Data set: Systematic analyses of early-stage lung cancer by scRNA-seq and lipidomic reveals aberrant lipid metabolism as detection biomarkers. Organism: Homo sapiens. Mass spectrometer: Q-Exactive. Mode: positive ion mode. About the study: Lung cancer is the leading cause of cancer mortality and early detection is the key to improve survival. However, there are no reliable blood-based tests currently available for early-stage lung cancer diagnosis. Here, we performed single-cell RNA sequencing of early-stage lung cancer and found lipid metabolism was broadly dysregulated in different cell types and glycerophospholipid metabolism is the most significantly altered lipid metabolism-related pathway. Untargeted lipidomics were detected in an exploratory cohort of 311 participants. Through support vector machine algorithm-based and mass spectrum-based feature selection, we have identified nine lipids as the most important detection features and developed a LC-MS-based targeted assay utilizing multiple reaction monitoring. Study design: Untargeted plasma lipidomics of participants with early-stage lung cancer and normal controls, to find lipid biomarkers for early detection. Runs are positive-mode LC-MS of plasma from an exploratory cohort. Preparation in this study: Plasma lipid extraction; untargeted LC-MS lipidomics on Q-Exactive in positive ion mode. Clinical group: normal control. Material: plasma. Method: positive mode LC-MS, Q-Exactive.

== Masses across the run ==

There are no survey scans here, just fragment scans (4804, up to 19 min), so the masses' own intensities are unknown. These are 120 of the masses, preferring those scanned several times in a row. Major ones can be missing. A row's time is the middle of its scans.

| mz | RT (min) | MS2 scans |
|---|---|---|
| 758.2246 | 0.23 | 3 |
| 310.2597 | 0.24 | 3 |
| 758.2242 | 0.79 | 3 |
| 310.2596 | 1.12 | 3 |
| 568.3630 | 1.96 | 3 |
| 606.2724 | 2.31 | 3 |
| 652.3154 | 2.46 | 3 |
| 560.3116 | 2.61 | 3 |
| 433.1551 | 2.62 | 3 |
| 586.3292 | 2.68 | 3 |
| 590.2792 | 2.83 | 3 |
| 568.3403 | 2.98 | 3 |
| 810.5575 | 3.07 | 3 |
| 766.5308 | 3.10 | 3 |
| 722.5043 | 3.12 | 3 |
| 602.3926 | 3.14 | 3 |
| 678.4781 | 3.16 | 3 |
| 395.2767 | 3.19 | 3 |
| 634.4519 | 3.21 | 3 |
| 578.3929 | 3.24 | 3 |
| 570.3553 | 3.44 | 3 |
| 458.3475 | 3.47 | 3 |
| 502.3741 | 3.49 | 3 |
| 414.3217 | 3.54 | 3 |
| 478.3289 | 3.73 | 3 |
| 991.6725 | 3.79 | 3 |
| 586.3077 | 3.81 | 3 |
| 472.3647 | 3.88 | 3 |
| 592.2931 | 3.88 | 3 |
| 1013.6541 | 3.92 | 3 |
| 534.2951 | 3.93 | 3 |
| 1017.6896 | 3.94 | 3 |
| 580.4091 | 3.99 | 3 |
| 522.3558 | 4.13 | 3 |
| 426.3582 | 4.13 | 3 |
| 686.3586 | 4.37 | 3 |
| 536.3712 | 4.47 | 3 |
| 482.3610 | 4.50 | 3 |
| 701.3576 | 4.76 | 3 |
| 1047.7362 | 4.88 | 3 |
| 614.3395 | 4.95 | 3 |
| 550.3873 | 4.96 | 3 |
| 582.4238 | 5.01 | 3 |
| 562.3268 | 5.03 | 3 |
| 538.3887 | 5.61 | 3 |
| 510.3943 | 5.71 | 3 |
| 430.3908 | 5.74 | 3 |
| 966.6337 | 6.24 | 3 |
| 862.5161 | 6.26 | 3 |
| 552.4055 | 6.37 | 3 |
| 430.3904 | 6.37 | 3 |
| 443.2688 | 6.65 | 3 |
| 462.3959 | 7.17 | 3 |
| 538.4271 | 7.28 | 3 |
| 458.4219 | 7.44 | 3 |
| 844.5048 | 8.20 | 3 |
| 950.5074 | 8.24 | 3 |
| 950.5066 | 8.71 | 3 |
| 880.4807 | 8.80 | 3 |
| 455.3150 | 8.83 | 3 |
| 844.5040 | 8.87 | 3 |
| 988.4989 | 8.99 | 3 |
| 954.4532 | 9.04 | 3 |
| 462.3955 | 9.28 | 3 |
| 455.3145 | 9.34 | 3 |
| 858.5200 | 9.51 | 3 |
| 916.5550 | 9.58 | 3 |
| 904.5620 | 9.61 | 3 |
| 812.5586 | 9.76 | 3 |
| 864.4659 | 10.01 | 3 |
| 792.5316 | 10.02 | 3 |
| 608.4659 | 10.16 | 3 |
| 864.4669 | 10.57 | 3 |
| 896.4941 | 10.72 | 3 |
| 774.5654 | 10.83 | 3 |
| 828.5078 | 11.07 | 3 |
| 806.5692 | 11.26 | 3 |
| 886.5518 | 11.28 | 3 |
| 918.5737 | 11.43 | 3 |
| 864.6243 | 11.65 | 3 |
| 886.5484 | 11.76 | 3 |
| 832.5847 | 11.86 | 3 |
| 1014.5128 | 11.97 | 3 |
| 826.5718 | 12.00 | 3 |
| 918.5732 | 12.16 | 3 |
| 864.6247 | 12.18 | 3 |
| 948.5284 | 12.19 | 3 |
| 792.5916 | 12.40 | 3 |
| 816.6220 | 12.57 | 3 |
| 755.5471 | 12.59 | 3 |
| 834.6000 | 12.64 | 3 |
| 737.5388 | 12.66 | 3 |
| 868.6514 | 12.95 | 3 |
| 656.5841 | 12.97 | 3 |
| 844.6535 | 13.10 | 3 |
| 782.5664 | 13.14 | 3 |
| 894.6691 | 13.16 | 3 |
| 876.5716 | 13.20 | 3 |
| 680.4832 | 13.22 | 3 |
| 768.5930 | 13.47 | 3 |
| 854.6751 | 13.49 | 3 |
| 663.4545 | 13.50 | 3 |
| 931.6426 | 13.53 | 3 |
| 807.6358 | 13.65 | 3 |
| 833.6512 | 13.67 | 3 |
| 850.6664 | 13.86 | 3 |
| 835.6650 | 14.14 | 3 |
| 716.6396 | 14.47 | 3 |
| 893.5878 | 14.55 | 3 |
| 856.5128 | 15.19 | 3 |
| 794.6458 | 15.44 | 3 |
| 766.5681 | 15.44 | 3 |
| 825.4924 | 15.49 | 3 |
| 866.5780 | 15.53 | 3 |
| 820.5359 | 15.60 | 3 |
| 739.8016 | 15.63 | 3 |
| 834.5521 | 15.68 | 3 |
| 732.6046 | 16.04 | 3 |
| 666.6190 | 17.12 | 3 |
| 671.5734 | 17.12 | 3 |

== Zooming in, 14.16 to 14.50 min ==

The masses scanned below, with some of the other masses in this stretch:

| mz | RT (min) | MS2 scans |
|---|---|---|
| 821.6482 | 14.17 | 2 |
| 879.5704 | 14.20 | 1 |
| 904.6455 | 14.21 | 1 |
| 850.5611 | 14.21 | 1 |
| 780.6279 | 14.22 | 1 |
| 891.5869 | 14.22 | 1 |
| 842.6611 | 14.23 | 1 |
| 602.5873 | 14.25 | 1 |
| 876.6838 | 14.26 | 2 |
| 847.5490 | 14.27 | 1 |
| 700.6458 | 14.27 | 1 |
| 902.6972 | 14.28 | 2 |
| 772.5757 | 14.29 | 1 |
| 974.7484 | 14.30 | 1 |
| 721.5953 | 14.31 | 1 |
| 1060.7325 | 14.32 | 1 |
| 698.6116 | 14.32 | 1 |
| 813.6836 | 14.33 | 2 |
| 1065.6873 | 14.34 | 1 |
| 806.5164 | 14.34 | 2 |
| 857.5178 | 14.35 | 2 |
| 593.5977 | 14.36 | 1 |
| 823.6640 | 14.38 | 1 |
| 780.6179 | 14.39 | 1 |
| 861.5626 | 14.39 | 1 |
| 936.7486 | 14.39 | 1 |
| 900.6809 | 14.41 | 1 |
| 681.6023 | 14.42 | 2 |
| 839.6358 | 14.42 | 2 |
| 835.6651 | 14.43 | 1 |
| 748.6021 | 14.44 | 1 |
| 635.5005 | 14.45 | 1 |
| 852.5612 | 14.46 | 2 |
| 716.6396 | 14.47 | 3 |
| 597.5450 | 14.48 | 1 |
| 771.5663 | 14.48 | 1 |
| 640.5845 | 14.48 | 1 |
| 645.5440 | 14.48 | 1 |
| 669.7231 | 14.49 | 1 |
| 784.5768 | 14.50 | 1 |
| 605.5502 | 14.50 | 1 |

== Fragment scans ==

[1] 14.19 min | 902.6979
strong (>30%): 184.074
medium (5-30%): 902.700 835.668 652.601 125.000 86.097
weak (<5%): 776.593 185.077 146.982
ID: Ion C54H97NO7P+, likely [M+H]+ of C54H96NO7P; structure open.
Peak formulas, by exact mass: 86.097 C5H12N+; 125.000 C2H6O4P+; 835.668 C50H92O7P+ (C4H5N lost); 902.700 C54H97NO7P+ (precursor)

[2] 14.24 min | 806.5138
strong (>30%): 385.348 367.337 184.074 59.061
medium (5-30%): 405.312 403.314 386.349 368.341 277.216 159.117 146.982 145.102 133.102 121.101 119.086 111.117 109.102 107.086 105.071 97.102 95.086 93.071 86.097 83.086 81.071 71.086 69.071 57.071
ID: By mass alone: 111.117 C8H15+, 107.086 C8H11+, 105.071 C8H9+, 97.102 C7H13+, 95.086 C7H11+, 93.071 C7H9+, 86.097 C5H12N+, 83.086 C6H11+, 81.071 C6H9+, 71.086 C5H11+, 69.071 C5H9+, 59.061 C2H7N2+, 57.071 C4H9+.

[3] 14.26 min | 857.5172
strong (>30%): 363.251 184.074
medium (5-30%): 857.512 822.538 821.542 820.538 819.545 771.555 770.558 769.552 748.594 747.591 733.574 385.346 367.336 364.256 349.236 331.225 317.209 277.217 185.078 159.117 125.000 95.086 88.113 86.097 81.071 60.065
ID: Losses from the precursor: HCl to 821.542. By mass alone: 95.086 C7H11+, 88.113 C5H14N+, 86.097 C5H12N+, 81.071 C6H9+.

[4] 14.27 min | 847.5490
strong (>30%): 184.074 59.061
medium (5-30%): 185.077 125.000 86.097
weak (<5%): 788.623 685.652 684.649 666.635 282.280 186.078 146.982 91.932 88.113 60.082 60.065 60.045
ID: By mass alone: 86.097 C5H12N+, 59.061 C2H7N2+.

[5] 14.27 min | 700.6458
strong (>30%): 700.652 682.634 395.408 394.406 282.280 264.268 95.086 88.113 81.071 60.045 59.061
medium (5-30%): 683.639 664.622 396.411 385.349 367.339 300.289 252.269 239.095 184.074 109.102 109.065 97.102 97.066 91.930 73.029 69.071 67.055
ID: Ion C42H86NO6+, likely [M+H]+ of C42H85NO6; structure open. Likely class: Sphingolipids.
Peak formulas, by exact mass: 60.045 C2H6NO+; 67.055 C5H7+; 69.071 C5H9+; 73.029 C3H5O2+; 81.071 C6H9+; 88.113 C5H14N+; 95.086 C7H11+; 97.066 C6H9O+; 97.102 C7H13+; 109.065 C7H9O+; 109.102 C8H13+; 252.269 C17H34N+; 264.268 C18H34N+; 282.280 C18H36NO+; 300.289 C18H38NO2+; 367.339 C27H43+; 385.349 C27H45O+; 394.406 C26H52NO+; 664.622 C42H82NO4+ (2 H2O lost); 682.634 C42H84NO5+ (H2O lost); 700.652 C42H86NO6+ (precursor)

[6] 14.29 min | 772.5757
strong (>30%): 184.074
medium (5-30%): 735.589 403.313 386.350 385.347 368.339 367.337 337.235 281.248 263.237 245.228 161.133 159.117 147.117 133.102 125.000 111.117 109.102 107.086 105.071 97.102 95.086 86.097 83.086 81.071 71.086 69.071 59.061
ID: By mass alone: 111.117 C8H15+, 109.102 C8H13+, 107.086 C8H11+, 105.071 C8H9+, 97.102 C7H13+, 95.086 C7H11+, 86.097 C5H12N+, 83.086 C6H11+, 81.071 C6H9+, 71.086 C5H11+, 69.071 C5H9+, 59.061 C2H7N2+.

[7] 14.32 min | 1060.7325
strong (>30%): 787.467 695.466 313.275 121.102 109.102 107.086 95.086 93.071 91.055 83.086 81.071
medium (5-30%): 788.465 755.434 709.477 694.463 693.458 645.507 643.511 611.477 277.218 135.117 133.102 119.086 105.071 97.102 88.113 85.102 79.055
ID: By mass alone: 107.086 C8H11+, 105.071 C8H9+, 97.102 C7H13+, 95.086 C7H11+, 93.071 C7H9+, 91.055 C7H7+, 88.113 C5H14N+, 85.102 C6H13+, 83.086 C6H11+, 81.071 C6H9+, 79.055 C6H7+. Commonly read as 91.055 (benzyl or tropylium), though other structures fit.

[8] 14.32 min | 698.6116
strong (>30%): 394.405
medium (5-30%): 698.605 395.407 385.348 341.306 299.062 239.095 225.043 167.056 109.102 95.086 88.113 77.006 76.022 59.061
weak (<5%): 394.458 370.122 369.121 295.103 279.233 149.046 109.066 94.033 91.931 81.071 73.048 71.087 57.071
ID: By mass alone: 109.102 C8H13+, 95.086 C7H11+, 88.113 C5H14N+, 59.061 C2H7N2+.

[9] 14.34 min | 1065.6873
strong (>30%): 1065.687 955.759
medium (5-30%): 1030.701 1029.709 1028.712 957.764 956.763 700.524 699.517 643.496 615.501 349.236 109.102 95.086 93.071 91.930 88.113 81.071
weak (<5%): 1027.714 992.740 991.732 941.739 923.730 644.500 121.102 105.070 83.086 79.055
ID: Losses from the precursor: HCl to 1029.709. By mass alone: 121.102 C9H13+, 109.102 C8H13+, 105.070 C8H9+, 95.086 C7H11+, 93.071 C7H9+, 88.113 C5H14N+, 83.086 C6H11+, 81.071 C6H9+, 79.055 C6H7+.

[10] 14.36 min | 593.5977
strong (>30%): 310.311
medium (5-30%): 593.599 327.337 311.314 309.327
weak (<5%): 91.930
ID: [M+H]+ of C38H76N2O2; probably CCCCCCCCCCCCCCCCCC(=O)NCCNC(=O)CCCCCCCCCCCCCCCCC or a near isomer. Likely class: Fatty Acyls.
Peak formulas, by exact mass: 309.327 C20H41N2+; 310.311 C20H40NO+; 327.337 C20H43N2O+; 593.599 C38H77N2O2+ (precursor)

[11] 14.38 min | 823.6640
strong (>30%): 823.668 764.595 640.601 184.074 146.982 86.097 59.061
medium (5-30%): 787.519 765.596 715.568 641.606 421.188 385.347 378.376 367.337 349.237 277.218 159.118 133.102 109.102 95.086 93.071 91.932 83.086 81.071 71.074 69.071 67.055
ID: Tentative composition C46H93N2NaO6P+.
Peak formulas, by exact mass: 59.061 C2H7N2+; 67.055 C5H7+; 69.071 C5H9+; 81.071 C6H9+; 83.086 C6H11+; 86.097 C5H12N+; 93.071 C7H9+; 95.086 C7H11+; 109.102 C8H13+; 133.102 C10H13+; 159.118 C12H15+; 277.218 C18H29O2+; 764.595 C43H84NNaO6P+ (C3H9N lost); 823.668 C46H93N2NaO6P+ (precursor)

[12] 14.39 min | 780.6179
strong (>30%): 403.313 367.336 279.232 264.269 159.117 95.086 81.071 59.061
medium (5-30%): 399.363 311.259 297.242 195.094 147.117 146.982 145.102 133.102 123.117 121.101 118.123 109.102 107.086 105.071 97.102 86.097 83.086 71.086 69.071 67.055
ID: Tentative composition C47H83NNaO6+. This ion alone may not settle the call.
Peak formulas, by exact mass: 67.055 C5H7+; 69.071 C5H9+; 71.086 C5H11+; 81.071 C6H9+; 83.086 C6H11+; 86.097 C5H12N+; 95.086 C7H11+; 97.102 C7H13+; 105.071 C8H9+; 107.086 C8H11+; 109.102 C8H13+; 118.123 C6H16NO+; 121.101 C9H13+; 123.117 C9H15+; 133.102 C10H13+; 145.102 C11H13+; 147.117 C11H15+; 159.117 C12H15+

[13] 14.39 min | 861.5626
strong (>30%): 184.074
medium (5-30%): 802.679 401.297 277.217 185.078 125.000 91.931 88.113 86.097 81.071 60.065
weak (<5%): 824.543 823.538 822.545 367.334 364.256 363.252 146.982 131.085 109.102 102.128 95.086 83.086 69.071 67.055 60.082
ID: By mass alone: 88.113 C5H14N+, 86.097 C5H12N+, 81.071 C6H9+.

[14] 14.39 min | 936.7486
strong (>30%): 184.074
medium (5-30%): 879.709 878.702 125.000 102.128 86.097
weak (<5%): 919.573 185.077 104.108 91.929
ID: By mass alone: 102.128 C6H16N+, 86.097 C5H12N+.

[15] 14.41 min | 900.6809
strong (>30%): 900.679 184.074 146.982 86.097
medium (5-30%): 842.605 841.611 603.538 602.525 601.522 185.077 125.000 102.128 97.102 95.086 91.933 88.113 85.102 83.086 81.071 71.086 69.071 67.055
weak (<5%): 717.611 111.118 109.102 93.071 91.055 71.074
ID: Tentative composition C52H96NNaO7P+. This ion alone may not settle the call.
Peak formulas, by exact mass: 67.055 C5H7+; 69.071 C5H9+; 71.086 C5H11+; 81.071 C6H9+; 83.086 C6H11+; 85.102 C6H13+; 86.097 C5H12N+; 88.113 C5H14N+; 93.071 C7H9+; 95.086 C7H11+; 97.102 C7H13+; 102.128 C6H16N+; 109.102 C8H13+; 111.118 C8H15+; 146.982 C2H5NaO4P+; 841.611 C49H87NaO7P+ (C3H9N lost); 842.605 C48H86NNaO7P+ (C4H10 lost); 900.679 C52H96NNaO7P+ (precursor)

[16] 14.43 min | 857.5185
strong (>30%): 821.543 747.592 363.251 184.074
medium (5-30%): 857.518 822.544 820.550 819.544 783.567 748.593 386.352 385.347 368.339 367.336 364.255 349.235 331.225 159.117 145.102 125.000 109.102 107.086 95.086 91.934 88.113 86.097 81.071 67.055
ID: Losses from the precursor: HCl to 821.543. By mass alone: 107.086 C8H11+, 95.086 C7H11+, 88.113 C5H14N+, 86.097 C5H12N+, 81.071 C6H9+, 67.055 C5H7+.

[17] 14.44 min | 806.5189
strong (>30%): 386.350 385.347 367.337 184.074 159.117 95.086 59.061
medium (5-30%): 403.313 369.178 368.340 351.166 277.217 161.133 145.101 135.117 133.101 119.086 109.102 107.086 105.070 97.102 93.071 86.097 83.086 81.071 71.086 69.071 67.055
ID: By mass alone: 109.102 C8H13+, 107.086 C8H11+, 105.070 C8H9+, 97.102 C7H13+, 95.086 C7H11+, 93.071 C7H9+, 86.097 C5H12N+, 83.086 C6H11+, 81.071 C6H9+, 71.086 C5H11+, 69.071 C5H9+, 67.055 C5H7+, 59.061 C2H7N2+.

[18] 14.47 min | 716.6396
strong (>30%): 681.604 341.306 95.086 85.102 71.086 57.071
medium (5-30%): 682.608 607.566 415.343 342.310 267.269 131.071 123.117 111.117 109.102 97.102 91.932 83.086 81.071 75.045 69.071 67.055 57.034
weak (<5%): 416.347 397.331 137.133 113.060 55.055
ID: Ion C42H86NO7+, likely [M+NH4]+ of C42H82O7; structure open. Likely class: Glycerolipids.
Ranked candidates for C42H82O7 [M+NH4]+: 0.09 CCCCCCCCCCCCCCCCCC(=O)OCC(O)COCC(O)COC(=O)CCCCCCCCCCCCCCCCC; 0.07 CCCCCCCCCCCCCCCCCC(=O)OCC(COCC(O)CO)OC(=O)CCCCCCCCCCCCCCCCC; 0.05 CCCCCCCCCCCCCCCCCC(=O)OCC(O)COCC(CO)OC(=O)CCCCCCCCCCCCCCCCC; 0.03 CCCCCCCCCCCCCCCCCC(=O)OC(CO)COCC(CO)OC(=O)CCCCCCCCCCCCCCCCC; 0.76 something else
Peak formulas, by exact mass: 55.055 C4H7+; 57.034 C3H5O+; 57.071 C4H9+; 67.055 C5H7+; 69.071 C5H9+; 71.086 C5H11+; 75.045 C3H7O2+; 81.071 C6H9+; 83.086 C6H11+; 85.102 C6H13+; 95.086 C7H11+; 97.102 C7H13+; 109.102 C8H13+; 111.117 C8H15+; 123.117 C9H15+; 131.071 C6H11O3+; 267.269 C18H35O+; 341.306 C21H41O3+; 415.343 C24H47O5+; 607.566 C39H75O4+; 681.604 C42H81O6+ (H2O + NH3 lost)

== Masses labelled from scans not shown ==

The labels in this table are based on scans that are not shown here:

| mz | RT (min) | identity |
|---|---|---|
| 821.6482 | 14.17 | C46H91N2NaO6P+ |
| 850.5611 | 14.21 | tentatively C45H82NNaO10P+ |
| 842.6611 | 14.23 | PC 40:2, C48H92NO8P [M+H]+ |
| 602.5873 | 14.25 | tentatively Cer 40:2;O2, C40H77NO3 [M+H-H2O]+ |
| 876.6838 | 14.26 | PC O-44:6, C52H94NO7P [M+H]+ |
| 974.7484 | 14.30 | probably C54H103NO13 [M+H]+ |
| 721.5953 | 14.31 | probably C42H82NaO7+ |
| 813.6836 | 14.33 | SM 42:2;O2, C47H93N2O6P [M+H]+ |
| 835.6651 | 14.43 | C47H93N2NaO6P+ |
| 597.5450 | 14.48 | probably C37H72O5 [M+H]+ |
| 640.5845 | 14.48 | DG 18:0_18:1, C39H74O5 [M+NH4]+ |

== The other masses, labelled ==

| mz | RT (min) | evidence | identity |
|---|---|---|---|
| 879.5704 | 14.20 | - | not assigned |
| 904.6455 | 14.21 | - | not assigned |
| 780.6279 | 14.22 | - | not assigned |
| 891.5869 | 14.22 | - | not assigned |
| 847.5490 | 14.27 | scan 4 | not assigned |
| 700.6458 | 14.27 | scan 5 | probably C42H85NO6 [M+H]+ |
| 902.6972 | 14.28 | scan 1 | probably C54H96NO7P [M+H]+ |
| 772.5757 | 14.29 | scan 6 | not assigned |
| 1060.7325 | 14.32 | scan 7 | not assigned |
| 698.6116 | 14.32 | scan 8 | not assigned |
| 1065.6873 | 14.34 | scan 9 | not assigned |
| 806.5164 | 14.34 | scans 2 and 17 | not assigned |
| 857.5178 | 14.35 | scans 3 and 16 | not assigned |
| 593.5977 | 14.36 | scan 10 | likely CCCCCCCCCCCCCCCCCC(=O)NCCNC(=O)CCCCCCCCCCCCCCCCC or an isomer, C38H76N2O2 [M+H]+, usually a lab contaminant |
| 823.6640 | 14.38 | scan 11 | tentatively C46H93N2NaO6P+ |
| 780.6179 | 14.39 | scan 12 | tentatively C47H83NNaO6+ |
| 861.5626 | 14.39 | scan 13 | not assigned |
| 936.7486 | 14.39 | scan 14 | not assigned |
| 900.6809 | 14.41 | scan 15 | tentatively C52H96NNaO7P+ |
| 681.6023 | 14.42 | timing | probably [M+H-H2O]+ of the molecule that gives 716.6396 (C42H82O7) |
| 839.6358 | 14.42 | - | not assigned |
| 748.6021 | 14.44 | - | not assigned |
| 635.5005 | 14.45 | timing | probably [M+K]+ of the molecule that gives 597.5450 (C37H72O5) |
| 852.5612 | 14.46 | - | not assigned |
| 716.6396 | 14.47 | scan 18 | probably C42H82O7 [M+NH4]+ |
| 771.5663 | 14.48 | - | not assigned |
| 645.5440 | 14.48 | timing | probably [M+Na]+ of the molecule that gives 640.5845 (DG 18:0_18:1) |
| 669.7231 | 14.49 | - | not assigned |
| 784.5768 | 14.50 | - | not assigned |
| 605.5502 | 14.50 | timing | probably [M+H-H2O]+ of the molecule that gives 640.5845 (DG 18:0_18:1) |

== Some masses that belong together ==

- At 14.47 min, 2 masses probably come from one molecule, C42H82O7: 716.6396 [M+NH4]+ and 681.6023 [M+H-H2O]+.
- At 14.48 min, 2 masses probably come from one molecule, C37H72O5: 597.5450 [M+H]+ and 635.5005 [M+K]+.
- At 14.48 min, 3 masses probably come from one molecule, DG 18:0_18:1 (C39H74O5): 640.5845 [M+NH4]+, 645.5440 [M+Na]+ and 605.5502 [M+H-H2O]+.